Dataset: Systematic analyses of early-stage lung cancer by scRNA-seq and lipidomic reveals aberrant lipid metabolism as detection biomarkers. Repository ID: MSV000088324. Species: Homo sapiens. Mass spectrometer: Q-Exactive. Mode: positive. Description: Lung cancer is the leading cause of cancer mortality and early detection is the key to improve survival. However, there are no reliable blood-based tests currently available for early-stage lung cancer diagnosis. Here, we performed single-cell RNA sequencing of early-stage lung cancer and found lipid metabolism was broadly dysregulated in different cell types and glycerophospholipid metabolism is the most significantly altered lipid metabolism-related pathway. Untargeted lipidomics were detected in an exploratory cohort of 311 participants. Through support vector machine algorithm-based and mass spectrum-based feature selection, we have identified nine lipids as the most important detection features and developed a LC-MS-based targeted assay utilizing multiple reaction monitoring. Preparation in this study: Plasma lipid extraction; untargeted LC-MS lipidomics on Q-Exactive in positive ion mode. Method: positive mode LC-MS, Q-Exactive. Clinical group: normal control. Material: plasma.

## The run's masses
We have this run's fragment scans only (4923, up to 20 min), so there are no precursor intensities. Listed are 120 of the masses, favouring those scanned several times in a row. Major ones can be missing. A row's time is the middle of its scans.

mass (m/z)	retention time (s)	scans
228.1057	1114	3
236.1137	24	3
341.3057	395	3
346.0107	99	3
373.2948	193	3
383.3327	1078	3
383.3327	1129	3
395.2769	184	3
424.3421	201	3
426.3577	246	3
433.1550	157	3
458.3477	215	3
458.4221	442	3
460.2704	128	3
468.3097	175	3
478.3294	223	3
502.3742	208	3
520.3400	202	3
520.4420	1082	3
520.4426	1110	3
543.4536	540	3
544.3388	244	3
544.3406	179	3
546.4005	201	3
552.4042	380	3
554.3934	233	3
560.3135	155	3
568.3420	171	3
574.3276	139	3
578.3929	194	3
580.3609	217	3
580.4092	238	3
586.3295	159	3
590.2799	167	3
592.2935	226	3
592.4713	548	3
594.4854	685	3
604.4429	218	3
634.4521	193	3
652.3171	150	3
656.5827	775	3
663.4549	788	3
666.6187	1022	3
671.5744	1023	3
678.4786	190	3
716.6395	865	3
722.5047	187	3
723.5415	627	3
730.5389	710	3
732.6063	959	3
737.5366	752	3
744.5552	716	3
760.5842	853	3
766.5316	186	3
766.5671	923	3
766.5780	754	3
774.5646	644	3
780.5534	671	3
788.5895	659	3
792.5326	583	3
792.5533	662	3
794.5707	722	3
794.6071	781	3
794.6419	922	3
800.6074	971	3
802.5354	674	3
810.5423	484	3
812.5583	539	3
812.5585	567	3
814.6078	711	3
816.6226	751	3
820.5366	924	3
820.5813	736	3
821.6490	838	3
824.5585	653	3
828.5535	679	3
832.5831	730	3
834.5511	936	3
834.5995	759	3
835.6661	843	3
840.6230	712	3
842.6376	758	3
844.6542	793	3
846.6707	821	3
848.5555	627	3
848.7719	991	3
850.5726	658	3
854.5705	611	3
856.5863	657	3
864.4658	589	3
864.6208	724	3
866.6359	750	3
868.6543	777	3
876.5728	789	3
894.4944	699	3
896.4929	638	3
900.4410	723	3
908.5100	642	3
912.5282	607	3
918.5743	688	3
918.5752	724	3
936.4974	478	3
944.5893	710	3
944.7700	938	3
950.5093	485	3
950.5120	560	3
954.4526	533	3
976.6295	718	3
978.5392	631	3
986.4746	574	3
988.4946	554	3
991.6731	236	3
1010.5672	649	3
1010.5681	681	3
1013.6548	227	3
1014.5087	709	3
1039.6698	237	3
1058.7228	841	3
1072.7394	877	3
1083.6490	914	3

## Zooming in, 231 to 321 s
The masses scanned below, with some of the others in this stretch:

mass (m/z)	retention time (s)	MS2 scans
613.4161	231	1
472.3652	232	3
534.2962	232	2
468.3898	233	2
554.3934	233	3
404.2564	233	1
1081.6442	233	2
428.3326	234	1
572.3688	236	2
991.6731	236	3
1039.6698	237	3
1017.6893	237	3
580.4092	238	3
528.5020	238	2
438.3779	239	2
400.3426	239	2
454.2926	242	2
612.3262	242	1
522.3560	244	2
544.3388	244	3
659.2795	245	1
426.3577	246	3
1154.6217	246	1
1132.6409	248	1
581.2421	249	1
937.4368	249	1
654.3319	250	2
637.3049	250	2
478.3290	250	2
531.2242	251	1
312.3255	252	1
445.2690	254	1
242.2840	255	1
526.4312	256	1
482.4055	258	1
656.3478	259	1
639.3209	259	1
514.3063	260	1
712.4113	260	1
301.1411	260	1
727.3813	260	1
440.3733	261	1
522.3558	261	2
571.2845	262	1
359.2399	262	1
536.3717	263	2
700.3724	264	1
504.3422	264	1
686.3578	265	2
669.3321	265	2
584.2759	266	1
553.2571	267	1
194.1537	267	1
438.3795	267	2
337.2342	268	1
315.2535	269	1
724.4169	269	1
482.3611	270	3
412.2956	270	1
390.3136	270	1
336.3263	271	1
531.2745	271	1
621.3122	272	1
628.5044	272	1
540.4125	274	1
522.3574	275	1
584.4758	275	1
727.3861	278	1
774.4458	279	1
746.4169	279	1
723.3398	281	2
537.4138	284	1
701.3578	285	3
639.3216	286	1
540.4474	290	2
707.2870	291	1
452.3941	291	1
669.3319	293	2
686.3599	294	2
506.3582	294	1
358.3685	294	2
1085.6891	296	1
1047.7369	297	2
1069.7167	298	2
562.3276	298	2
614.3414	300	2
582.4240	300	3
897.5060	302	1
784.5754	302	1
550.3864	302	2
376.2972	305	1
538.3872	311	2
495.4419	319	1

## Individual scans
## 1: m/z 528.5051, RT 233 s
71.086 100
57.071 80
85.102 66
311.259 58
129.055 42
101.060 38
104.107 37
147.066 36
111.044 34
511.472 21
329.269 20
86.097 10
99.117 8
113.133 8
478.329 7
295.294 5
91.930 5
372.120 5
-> Fragments with one fitting formula: 113.133 C8H17+, 104.107 C5H14NO+, 99.117 C7H15+, 86.097 C5H12N+, 85.102 C6H13+, 71.086 C5H11+, 57.071 C4H9+. Commonly read as 104.107 (choline), though other structures fit.

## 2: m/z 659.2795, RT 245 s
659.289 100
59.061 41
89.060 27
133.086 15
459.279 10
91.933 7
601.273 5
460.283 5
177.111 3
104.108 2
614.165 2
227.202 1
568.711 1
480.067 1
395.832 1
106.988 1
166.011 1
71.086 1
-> Fragments with one fitting formula: 89.060 C4H9O2+, 59.061 C2H7N2+. Commonly read as 89.060 (polyethylene glycol unit), though other structures fit.

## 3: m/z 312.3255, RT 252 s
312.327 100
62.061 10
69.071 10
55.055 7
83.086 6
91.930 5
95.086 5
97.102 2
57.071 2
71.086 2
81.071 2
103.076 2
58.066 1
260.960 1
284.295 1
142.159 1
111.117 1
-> Likely formula C20H41NO ([M+H]+, ion C20H42NO+).
Assigned peaks: 55.055: C4H7+ | 57.071: C4H9+ | 58.066: C3H8N+ | 62.061: C2H8NO+ | 69.071: C5H9+ | 71.086: C5H11+ | 81.071: C6H9+ | 83.086: C6H11+ | 95.086: C7H11+ | 97.102: C7H13+ | 111.117: C8H15+ | 142.159: C9H20N+ (C11H22O lost) | 284.295: C18H38NO+ (C2H4 lost) | 312.327: C20H42NO+ precursor
Ranked candidates for C20H41NO [M+H]+: 2-[[(Z)-octadec-9-enyl]amino]ethanol, CCCCCCCCC=CCCCCCCCCNCCO: 0.46 | none of these: 0.54

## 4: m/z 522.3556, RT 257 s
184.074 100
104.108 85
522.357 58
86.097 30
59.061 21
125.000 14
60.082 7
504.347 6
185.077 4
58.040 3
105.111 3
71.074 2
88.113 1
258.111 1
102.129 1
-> Level 3: LPC 18:1 | C26H52NO7P | [M+H]+.
Assigned peaks: 60.082: C3H10N+ | 86.097: C5H12N+ | 104.108: C5H14NO+ | 125.000: C2H6O4P+ | 504.347: C26H51NO6P+ (H2O lost) | 522.357: C26H53NO7P+ precursor

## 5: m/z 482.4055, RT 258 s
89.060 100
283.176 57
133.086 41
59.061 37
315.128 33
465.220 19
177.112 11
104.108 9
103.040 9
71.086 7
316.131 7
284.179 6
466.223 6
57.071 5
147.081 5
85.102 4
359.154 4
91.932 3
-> Likely formula C25H52O7 ([M+NH4]+, ion C25H56NO7+).
Assigned peaks: 57.071: C4H9+ | 71.086: C5H11+ | 85.102: C6H13+ | 103.040: C4H7O3+ | 147.081: C10H11O+ | 283.176: C12H27O7+ (C13H29N lost)
Ranked candidates for C25H52O7 [M+NH4]+: CCCCCCCCCCCCCOCCOCCOCCOCCOCCOCCO: 0.12 | CCCCCCCCCCCC(C)OCCOCCOCCOCCOCCOCCO (in silico): 0.06 | CCCCCCCC(CCCCC)OCCOCCOCCOCCOCCOCCO: 0.04 | none of these: 0.78

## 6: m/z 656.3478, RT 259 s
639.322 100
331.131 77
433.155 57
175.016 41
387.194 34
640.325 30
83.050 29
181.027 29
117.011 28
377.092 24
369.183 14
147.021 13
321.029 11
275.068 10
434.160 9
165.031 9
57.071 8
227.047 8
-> Mass differences fit NH3 to 639.322. Fragments with one fitting formula: 57.071 C4H9+.

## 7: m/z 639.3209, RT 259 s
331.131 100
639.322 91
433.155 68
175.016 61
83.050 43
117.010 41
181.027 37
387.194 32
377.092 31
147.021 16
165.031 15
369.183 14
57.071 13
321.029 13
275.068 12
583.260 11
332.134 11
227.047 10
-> Mass differences fit C4H8 to 583.260. Fragments with one fitting formula: 57.071 C4H9+.

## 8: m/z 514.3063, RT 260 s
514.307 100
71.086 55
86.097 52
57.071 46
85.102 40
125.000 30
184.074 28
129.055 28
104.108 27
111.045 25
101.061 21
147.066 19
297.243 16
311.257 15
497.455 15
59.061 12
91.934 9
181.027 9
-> Fragments with one fitting formula: 104.108 C5H14NO+, 86.097 C5H12N+, 85.102 C6H13+, 71.086 C5H11+, 59.061 C2H7N2+, 57.071 C4H9+. Commonly read as 104.108 (choline), though other structures fit.

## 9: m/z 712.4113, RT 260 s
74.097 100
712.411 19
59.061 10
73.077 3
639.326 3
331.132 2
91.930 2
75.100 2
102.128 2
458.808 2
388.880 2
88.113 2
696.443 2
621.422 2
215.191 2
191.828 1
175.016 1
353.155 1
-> Fragments with one fitting formula: 74.097 C4H12N+, 59.061 C2H7N2+.

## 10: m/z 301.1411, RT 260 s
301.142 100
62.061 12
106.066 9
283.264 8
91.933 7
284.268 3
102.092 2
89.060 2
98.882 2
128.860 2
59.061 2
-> Fragments with one fitting formula: 106.066 C7H8N+, 89.060 C4H9O2+, 62.061 C2H8NO+, 59.061 C2H7N2+. Commonly read as 89.060 (polyethylene glycol unit), though other structures fit.

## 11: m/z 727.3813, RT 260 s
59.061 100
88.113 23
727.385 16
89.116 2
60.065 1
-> Ion formula probably C36H61N2O9P2+. This ion alone may not settle the call.
Assigned peaks: 59.061: C2H7N2+ | 88.113: C5H14N+ | 727.385: C36H61N2O9P2+ precursor

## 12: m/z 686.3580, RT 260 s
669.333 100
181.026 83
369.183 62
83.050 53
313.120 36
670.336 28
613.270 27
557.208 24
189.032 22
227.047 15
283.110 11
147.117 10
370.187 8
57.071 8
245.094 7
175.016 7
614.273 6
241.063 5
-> Likely formula C34H54O9P2 ([M+NH4]+, ion C34H58NO9P2+).
Assigned peaks: 57.071: C4H9+ | 83.050: C5H7O+ | 147.117: C11H15+ | 175.016: C6H8O4P+ | 181.026: C5H10O5P+ | 189.032: C7H10O4P+ | 227.047: C10H12O4P+ | 241.063: C11H14O4P+ | 245.094: C11H18O4P+ | 283.110: C14H20O4P+ | 313.120: C15H22O5P+ | 369.183: C19H30O5P+ | 557.208: C26H39O9P2+ (C8H19N lost) | 613.270: C30H47O9P2+ (C4H11N lost) | 669.333: C34H55O9P2+ (NH3 lost)

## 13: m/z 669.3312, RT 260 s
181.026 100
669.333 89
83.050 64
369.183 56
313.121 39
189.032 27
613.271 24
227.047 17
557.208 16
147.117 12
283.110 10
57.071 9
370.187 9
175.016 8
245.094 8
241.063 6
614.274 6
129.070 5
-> Comes out with scan 12, and the two masses fit one molecule, C34H54O9P2, as [M+NH4]+ there and [M+H]+ here. The ion is then C34H55O9P2+.
Assigned peaks: 57.071: C4H9+ | 83.050: C5H7O+ | 129.070: C10H9+ | 147.117: C11H15+ | 175.016: C6H8O4P+ | 181.026: C5H10O5P+ | 189.032: C7H10O4P+ | 227.047: C10H12O4P+ | 241.063: C11H14O4P+ | 245.094: C11H18O4P+ | 283.110: C14H20O4P+ | 313.121: C15H22O5P+ | 369.183: C19H30O5P+ | 557.208: C26H39O9P2+ (C8H16 lost) | 613.271: C30H47O9P2+ (C4H8 lost) | 669.333: C34H55O9P2+ precursor
Ranked candidates for C34H54O9P2 [M+H]+: COP(=O)(OCC1(CO)COP(=O)(Oc2ccc(C(C)(C)C)cc2C(C)(C)C)OC1)Oc1ccc(C(C)(C)C)cc1C(C)(C)C (in silico): 0.19 | none of these: 0.81

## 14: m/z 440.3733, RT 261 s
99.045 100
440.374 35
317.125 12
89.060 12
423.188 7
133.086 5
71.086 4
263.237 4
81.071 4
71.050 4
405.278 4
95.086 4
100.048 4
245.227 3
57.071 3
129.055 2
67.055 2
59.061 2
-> Ion formula probably C26H50NO4+.
Assigned peaks: 71.086: C5H11+ | 81.071: C6H9+ | 99.045: C5H7O2+ | 263.237: C18H31O+ (C8H19NO3 lost) | 440.374: C26H50NO4+ precursor

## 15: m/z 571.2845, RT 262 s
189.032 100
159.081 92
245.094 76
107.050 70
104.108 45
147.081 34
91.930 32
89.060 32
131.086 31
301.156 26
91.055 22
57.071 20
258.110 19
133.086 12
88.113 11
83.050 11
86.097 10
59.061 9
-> Ion formula probably C34H39N2O6+. The call may need more than this one scan.
Assigned peaks: 57.071: C4H9+ | 59.061: C2H7N2+ | 83.050: C5H7O+ | 86.097: C5H12N+ | 88.113: C5H14N+ | 91.055: C7H7+ | 104.108: C5H14NO+ | 107.050: C7H7O+ | 131.086: C10H11+ | 147.081: C10H11O+ | 159.081: C11H11O+ | 189.032: C9H5N2O3+ | 245.094: C13H13N2O3+ | 301.156: C17H21N2O3+
Ranked candidates for C34H38N2O6 [M+H]+: O=C(C1C=CC(c2ccc3c(c2)OCO3)C(C=Cc2ccc3c(c2)OCO3)C1C(=O)N1CCCCC1)N1CCCCC1: 0.13 | O=C(C1C=CC(c2ccc3c(c2)OCO3)C(C(=O)N2CCCCC2)C1C=Cc1ccc2c(c1)OCO2)N1CCCCC1: 0.06 | none of these: 0.81

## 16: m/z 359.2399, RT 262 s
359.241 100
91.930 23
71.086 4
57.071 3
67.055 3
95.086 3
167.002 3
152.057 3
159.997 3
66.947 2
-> Composition C17H36NaO6+; not identified further. This ion alone may not settle the call.

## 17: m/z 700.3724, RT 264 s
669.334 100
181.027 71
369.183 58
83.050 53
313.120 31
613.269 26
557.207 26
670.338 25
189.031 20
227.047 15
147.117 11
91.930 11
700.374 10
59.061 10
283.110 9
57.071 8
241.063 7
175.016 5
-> Mass differences fit CH5N to 669.334. Fragments with one fitting formula: 59.061 C2H7N2+, 57.071 C4H9+.

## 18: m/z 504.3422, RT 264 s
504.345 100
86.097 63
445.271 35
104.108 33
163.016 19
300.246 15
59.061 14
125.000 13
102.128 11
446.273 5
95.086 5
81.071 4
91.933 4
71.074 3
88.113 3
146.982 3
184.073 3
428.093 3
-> Elutes with scan 4, and the two masses fit one molecule, C26H52NO7P, as [M+H]+ there and [M+H-H2O]+ here. Going by this scan only: A weak lead: LPC O-16:0, C24H52NO6P, [M+Na]+. This ion alone may not settle the call.
Assigned peaks: 81.071: C6H9+ | 86.097: C5H12N+ | 88.113: C5H14N+ | 95.086: C7H11+ | 102.128: C6H16N+ | 104.108: C5H14NO+ | 146.982: C2H5NaO4P+ | 445.271: C21H43NaO6P+ (C3H9N lost) | 504.345: C24H52NNaO6P+ precursor

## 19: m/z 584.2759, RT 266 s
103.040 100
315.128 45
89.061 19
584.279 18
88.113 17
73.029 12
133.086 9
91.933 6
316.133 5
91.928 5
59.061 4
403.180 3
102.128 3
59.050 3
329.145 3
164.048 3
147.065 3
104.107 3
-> Ion formula probably C27H48Cl2NO8+.
Assigned peaks: 73.029: C3H5O2+ | 103.040: C4H7O3+ | 315.128: C17H25Cl2O+ | 584.279: C27H48Cl2NO8+ precursor
Ranked candidates for C27H44Cl2O8 [M+NH4]+: CCCCCCCCCc1cc(Cl)c(OCCOCCOCCOCCOCCOCC(=O)O)c(Cl)c1 (in silico): 0.08 | CCCCCCCCCc1ccc(OCCOCCOCCOCCOCCOCC(=O)O)c(Cl)c1Cl (in silico): 0.03 | none of these: 0.89

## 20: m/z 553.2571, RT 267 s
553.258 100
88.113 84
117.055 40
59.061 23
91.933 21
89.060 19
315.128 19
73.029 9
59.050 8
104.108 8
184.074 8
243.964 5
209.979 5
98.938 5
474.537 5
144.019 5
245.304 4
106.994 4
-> Fragments with one fitting formula: 117.055 C5H9O3+, 104.108 C5H14NO+, 89.060 C4H9O2+, 88.113 C5H14N+, 73.029 C3H5O2+, 59.061 C2H7N2+, 59.050 C3H7O+. Commonly read as 89.060 (polyethylene glycol unit), though other structures fit.

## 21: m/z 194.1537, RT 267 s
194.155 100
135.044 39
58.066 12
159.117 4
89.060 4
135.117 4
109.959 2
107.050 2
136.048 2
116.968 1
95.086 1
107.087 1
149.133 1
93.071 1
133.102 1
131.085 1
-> Likely formula C12H19NO ([M+H]+, ion C12H20NO+).

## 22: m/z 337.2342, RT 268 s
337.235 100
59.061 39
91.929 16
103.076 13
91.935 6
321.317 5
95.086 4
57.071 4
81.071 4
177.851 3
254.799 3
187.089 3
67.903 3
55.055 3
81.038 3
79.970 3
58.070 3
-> Composition C18H34NaO4+; not identified further. This ion alone may not settle the call.

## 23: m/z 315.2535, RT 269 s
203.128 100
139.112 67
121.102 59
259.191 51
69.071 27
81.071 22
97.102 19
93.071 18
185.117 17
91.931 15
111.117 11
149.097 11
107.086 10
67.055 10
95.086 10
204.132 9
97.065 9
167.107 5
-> C18H34O4, seen as [M+H]+. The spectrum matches Dibutyl sebacate, C(CCCCC(=O)OCCCC)CCCC(=O)OCCCC (MSI level 2). Belongs to Lipids and lipid-like molecules / Fatty Acyls.
Assigned peaks: 67.055: C5H7+ | 69.071: C5H9+ | 81.071: C6H9+ | 93.071: C7H9+ | 95.086: C7H11+ | 97.065: C6H9O+ | 97.102: C7H13+ | 107.086: C8H11+ | 111.117: C8H15+ | 121.102: C9H13+ | 139.112: C9H15O+ (C9H20O3 lost) | 149.097: C10H13O+ | 167.107: C10H15O2+ | 185.117: C10H17O3+ (C8H18O lost) | 203.128: C10H19O4+ (C8H16 lost) | 259.191: C14H27O4+ (*OC(=O)CCCCCCCCC(=O)OCCCC)

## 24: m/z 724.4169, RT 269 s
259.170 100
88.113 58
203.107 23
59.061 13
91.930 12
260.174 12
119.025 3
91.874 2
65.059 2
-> Fragments with one fitting formula: 88.113 C5H14N+, 59.061 C2H7N2+.

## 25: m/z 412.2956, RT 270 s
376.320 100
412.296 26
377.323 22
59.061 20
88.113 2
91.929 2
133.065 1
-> Mass differences fit HCl to 376.320. Fragments with one fitting formula: 59.061 C2H7N2+.

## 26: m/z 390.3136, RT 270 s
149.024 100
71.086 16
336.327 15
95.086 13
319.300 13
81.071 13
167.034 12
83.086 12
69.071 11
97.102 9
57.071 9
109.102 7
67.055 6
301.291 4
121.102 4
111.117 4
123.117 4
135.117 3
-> Fragments with one fitting formula: 109.102 C8H13+, 97.102 C7H13+, 95.086 C7H11+, 83.086 C6H11+, 81.071 C6H9+, 71.086 C5H11+, 69.071 C5H9+, 67.055 C5H7+, 57.071 C4H9+. Ranked ion formulas (unconfirmed): C21H45NO3P+, score 0.46.

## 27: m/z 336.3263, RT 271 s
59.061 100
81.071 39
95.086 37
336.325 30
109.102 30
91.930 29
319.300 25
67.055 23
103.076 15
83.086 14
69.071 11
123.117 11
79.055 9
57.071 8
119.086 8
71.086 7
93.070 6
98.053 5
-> Composition C22H42NO+; not identified further. A better scan would help confirm this.
Assigned peaks: 57.071: C4H9+ | 67.055: C5H7+ | 69.071: C5H9+ | 71.086: C5H11+ | 79.055: C6H7+ | 81.071: C6H9+ | 83.086: C6H11+ | 93.070: C7H9+ | 95.086: C7H11+ | 109.102: C8H13+ | 119.086: C9H11+ | 123.117: C9H15+ | 319.300: C22H39O+ (NH3 lost) | 336.325: C22H42NO+ precursor

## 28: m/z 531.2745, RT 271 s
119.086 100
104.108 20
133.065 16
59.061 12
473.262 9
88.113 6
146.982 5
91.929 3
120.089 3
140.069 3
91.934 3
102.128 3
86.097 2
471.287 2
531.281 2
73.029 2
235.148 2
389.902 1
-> Fragments with one fitting formula: 119.086 C9H11+, 104.108 C5H14NO+, 88.113 C5H14N+, 59.061 C2H7N2+. Commonly read as 104.108 (choline), though other structures fit. Ranked ion formulas (unconfirmed): C25H43N2O8S+, score 0.09.

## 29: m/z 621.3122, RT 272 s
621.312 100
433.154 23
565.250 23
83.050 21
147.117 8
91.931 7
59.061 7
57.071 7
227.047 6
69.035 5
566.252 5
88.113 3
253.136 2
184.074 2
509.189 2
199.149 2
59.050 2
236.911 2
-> Ion formula probably C33H51O7P2+.
Assigned peaks: 57.071: C4H9+ | 59.050: C3H7O+ | 83.050: C5H7O+ | 147.117: C11H15+ | 199.149: C15H19+ | 227.047: C10H12O4P+ | 433.154: C19H31O7P2+ (C14H20 lost) | 509.189: C25H35O7P2+ (C8H16 lost) | 565.250: C29H43O7P2+ (C4H8 lost) | 621.312: C33H51O7P2+ precursor

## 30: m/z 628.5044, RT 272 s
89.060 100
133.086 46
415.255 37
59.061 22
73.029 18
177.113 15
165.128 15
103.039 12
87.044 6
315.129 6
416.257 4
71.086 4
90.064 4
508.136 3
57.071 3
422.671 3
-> Fragments with one fitting formula: 103.039 C4H7O3+, 89.060 C4H9O2+, 87.044 C4H7O2+, 73.029 C3H5O2+, 59.061 C2H7N2+. Commonly read as 89.060 (polyethylene glycol unit), though other structures fit.

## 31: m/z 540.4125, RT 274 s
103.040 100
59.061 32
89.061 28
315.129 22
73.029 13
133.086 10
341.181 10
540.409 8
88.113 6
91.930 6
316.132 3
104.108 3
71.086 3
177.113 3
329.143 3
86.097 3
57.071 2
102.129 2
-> Fragments with one fitting formula: 103.040 C4H7O3+, 89.061 C4H9O2+, 88.113 C5H14N+, 73.029 C3H5O2+, 59.061 C2H7N2+. Commonly read as 89.061 (polyethylene glycol unit), though other structures fit.

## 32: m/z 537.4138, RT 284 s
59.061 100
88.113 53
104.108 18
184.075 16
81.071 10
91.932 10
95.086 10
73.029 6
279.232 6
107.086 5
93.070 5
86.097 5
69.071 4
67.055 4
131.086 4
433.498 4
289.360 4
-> Fragments with one fitting formula: 104.108 C5H14NO+, 95.086 C7H11+, 93.070 C7H9+, 88.113 C5H14N+, 81.071 C6H9+, 73.029 C3H5O2+, 59.061 C2H7N2+. Commonly read as 104.108 (choline), though other structures fit.

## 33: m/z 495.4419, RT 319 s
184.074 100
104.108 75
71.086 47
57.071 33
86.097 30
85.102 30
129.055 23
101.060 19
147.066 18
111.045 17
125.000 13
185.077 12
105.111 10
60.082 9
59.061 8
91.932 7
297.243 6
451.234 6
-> Fragments with one fitting formula: 104.108 C5H14NO+, 86.097 C5H12N+, 85.102 C6H13+, 71.086 C5H11+, 60.082 C3H10N+, 59.061 C2H7N2+, 57.071 C4H9+. Commonly read as 104.108 (choline), though other structures fit.

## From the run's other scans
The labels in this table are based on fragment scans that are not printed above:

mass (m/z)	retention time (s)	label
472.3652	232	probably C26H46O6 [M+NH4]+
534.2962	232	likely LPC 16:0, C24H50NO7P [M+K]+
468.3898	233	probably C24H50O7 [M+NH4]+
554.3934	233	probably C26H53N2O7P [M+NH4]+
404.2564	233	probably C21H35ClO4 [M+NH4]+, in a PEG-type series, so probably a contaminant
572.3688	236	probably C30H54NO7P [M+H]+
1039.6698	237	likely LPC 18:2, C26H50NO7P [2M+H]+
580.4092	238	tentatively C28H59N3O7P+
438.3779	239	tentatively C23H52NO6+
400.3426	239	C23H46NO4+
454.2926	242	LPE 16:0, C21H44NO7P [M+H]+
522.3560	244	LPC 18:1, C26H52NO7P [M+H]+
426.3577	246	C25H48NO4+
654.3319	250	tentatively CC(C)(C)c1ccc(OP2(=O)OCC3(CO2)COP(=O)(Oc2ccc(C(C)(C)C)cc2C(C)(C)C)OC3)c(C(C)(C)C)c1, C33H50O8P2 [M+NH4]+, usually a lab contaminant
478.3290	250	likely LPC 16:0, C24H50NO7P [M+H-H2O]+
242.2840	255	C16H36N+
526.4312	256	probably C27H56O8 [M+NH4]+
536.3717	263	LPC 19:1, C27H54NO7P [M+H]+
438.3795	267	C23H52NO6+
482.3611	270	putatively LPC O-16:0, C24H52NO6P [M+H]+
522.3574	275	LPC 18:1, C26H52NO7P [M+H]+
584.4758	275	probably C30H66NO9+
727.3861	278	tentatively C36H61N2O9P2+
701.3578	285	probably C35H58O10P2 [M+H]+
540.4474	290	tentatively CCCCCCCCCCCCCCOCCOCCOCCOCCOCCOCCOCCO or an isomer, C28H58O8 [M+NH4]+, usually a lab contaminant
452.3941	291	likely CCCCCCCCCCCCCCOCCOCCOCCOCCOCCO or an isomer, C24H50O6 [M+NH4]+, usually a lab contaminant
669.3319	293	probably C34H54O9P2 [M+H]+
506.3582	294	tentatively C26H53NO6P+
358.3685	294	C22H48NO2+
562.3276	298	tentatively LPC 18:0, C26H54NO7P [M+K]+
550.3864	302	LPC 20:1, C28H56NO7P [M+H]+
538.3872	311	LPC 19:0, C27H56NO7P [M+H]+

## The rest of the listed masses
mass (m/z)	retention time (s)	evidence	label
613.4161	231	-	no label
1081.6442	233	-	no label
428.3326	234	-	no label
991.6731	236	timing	probably [2M+H]+ of the molecule that gives 534.2962 (likely LPC 16:0)
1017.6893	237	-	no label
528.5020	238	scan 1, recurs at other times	no label (perhaps background, or a peak's tail)
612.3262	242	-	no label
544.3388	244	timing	probably [M+Na]+ of the molecule that gives 522.3560 (LPC 18:1)
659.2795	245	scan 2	no label
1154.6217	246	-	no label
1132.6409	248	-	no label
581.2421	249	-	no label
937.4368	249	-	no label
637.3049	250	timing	probably [M+H]+ of the molecule that gives 654.3319 (C33H50O8P2), usually a lab contaminant
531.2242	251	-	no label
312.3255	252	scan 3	probably C20H41NO [M+H]+
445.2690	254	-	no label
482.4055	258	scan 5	probably C25H52O7 [M+NH4]+
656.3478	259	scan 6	no label
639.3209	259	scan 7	no label
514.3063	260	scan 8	no label
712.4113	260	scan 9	no label
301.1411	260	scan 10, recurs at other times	no label (perhaps background, or a peak's tail)
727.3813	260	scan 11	tentatively C36H61N2O9P2+
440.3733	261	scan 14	tentatively C26H50NO4+
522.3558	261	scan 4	LPC 18:1, C26H52NO7P [M+H]+
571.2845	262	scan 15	tentatively C34H39N2O6+
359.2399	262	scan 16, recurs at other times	probably C17H36NaO6+ (perhaps background, or a peak's tail)
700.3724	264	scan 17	no label
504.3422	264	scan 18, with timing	tentatively LPC O-16:0, C24H52NO6P [M+Na]+, though it may just be [M+H-H2O]+ of the molecule that gives 522.3558 (LPC 18:1)
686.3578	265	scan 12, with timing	probably [M+NH4]+ of the molecule that gives 669.3321 (C34H54O9P2)
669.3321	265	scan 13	probably C34H54O9P2 [M+H]+
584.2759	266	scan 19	tentatively C27H48Cl2NO8+
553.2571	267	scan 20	no label
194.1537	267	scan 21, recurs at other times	probably C12H19NO [M+H]+ (perhaps background, or a peak's tail)
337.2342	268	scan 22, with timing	probably [M+Na]+ of the molecule that gives 315.2535 (putatively Dibutyl sebacate), usually a lab contaminant
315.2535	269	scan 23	putatively Dibutyl sebacate, C18H34O4 [M+H]+, usually a lab contaminant
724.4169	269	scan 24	no label
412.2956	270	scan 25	no label
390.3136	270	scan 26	no label
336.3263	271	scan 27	probably C22H42NO+
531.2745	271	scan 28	no label
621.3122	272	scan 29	tentatively C33H51O7P2+
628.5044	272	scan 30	no label
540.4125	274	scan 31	no label
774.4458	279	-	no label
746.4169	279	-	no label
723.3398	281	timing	probably [M+Na]+ of the molecule that gives 701.3578 (C35H58O10P2)
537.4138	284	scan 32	no label
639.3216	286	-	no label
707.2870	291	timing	probably [M+K]+ of the molecule that gives 669.3319 (C34H54O9P2)
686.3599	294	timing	probably [M+NH4]+ of the molecule that gives 669.3319 (C34H54O9P2)
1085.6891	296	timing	probably [2M+K]+ of the molecule that gives 562.3276 (tentatively LPC 18:0)
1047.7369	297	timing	probably [2M+H]+ of the molecule that gives 562.3276 (tentatively LPC 18:0)
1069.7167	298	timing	probably [2M+Na]+ of the molecule that gives 562.3276 (tentatively LPC 18:0)
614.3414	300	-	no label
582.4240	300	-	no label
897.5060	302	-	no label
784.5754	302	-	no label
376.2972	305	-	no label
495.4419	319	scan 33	no label

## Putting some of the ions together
- At 232 s, 2 masses probably come from one molecule, likely LPC 16:0 (C24H50NO7P): 534.2962 [M+K]+ and 991.6731 [2M+H]+.
- At 244 s, 2 masses probably come from one molecule, LPC 18:1 (C26H52NO7P): 522.3560 [M+H]+ and 544.3388 [M+Na]+.
- At 250 s, 2 masses probably come from one molecule, tentatively CC(C)(C)c1ccc(OP2(=O)OCC3(CO2)COP(=O)(Oc2ccc(C(C)(C)C)cc2C(C)(C)C)OC3)c(C(C)(C)C)c1 (C33H50O8P2), usually a lab contaminant: 654.3319 [M+NH4]+ and 637.3049 [M+H]+.
- At 265 s, 2 masses probably come from one molecule, C34H54O9P2: 669.3321 [M+H]+ and 686.3578 [M+NH4]+.
- At 269 s, 2 masses probably come from one molecule, putatively Dibutyl sebacate (C18H34O4), usually a lab contaminant: 315.2535 [M+H]+ and 337.2342 [M+Na]+.
- At 285 s, 2 masses probably come from one molecule, C35H58O10P2: 701.3578 [M+H]+ and 723.3398 [M+Na]+.
- At 293 s, 3 masses probably come from one molecule, C34H54O9P2: 669.3319 [M+H]+, 686.3599 [M+NH4]+ and 707.2870 [M+K]+.
- At 298 s, 4 masses probably come from one molecule, tentatively LPC 18:0 (C26H54NO7P): 562.3276 [M+K]+, 1047.7369 [2M+H]+, 1069.7167 [2M+Na]+ and 1085.6891 [2M+K]+.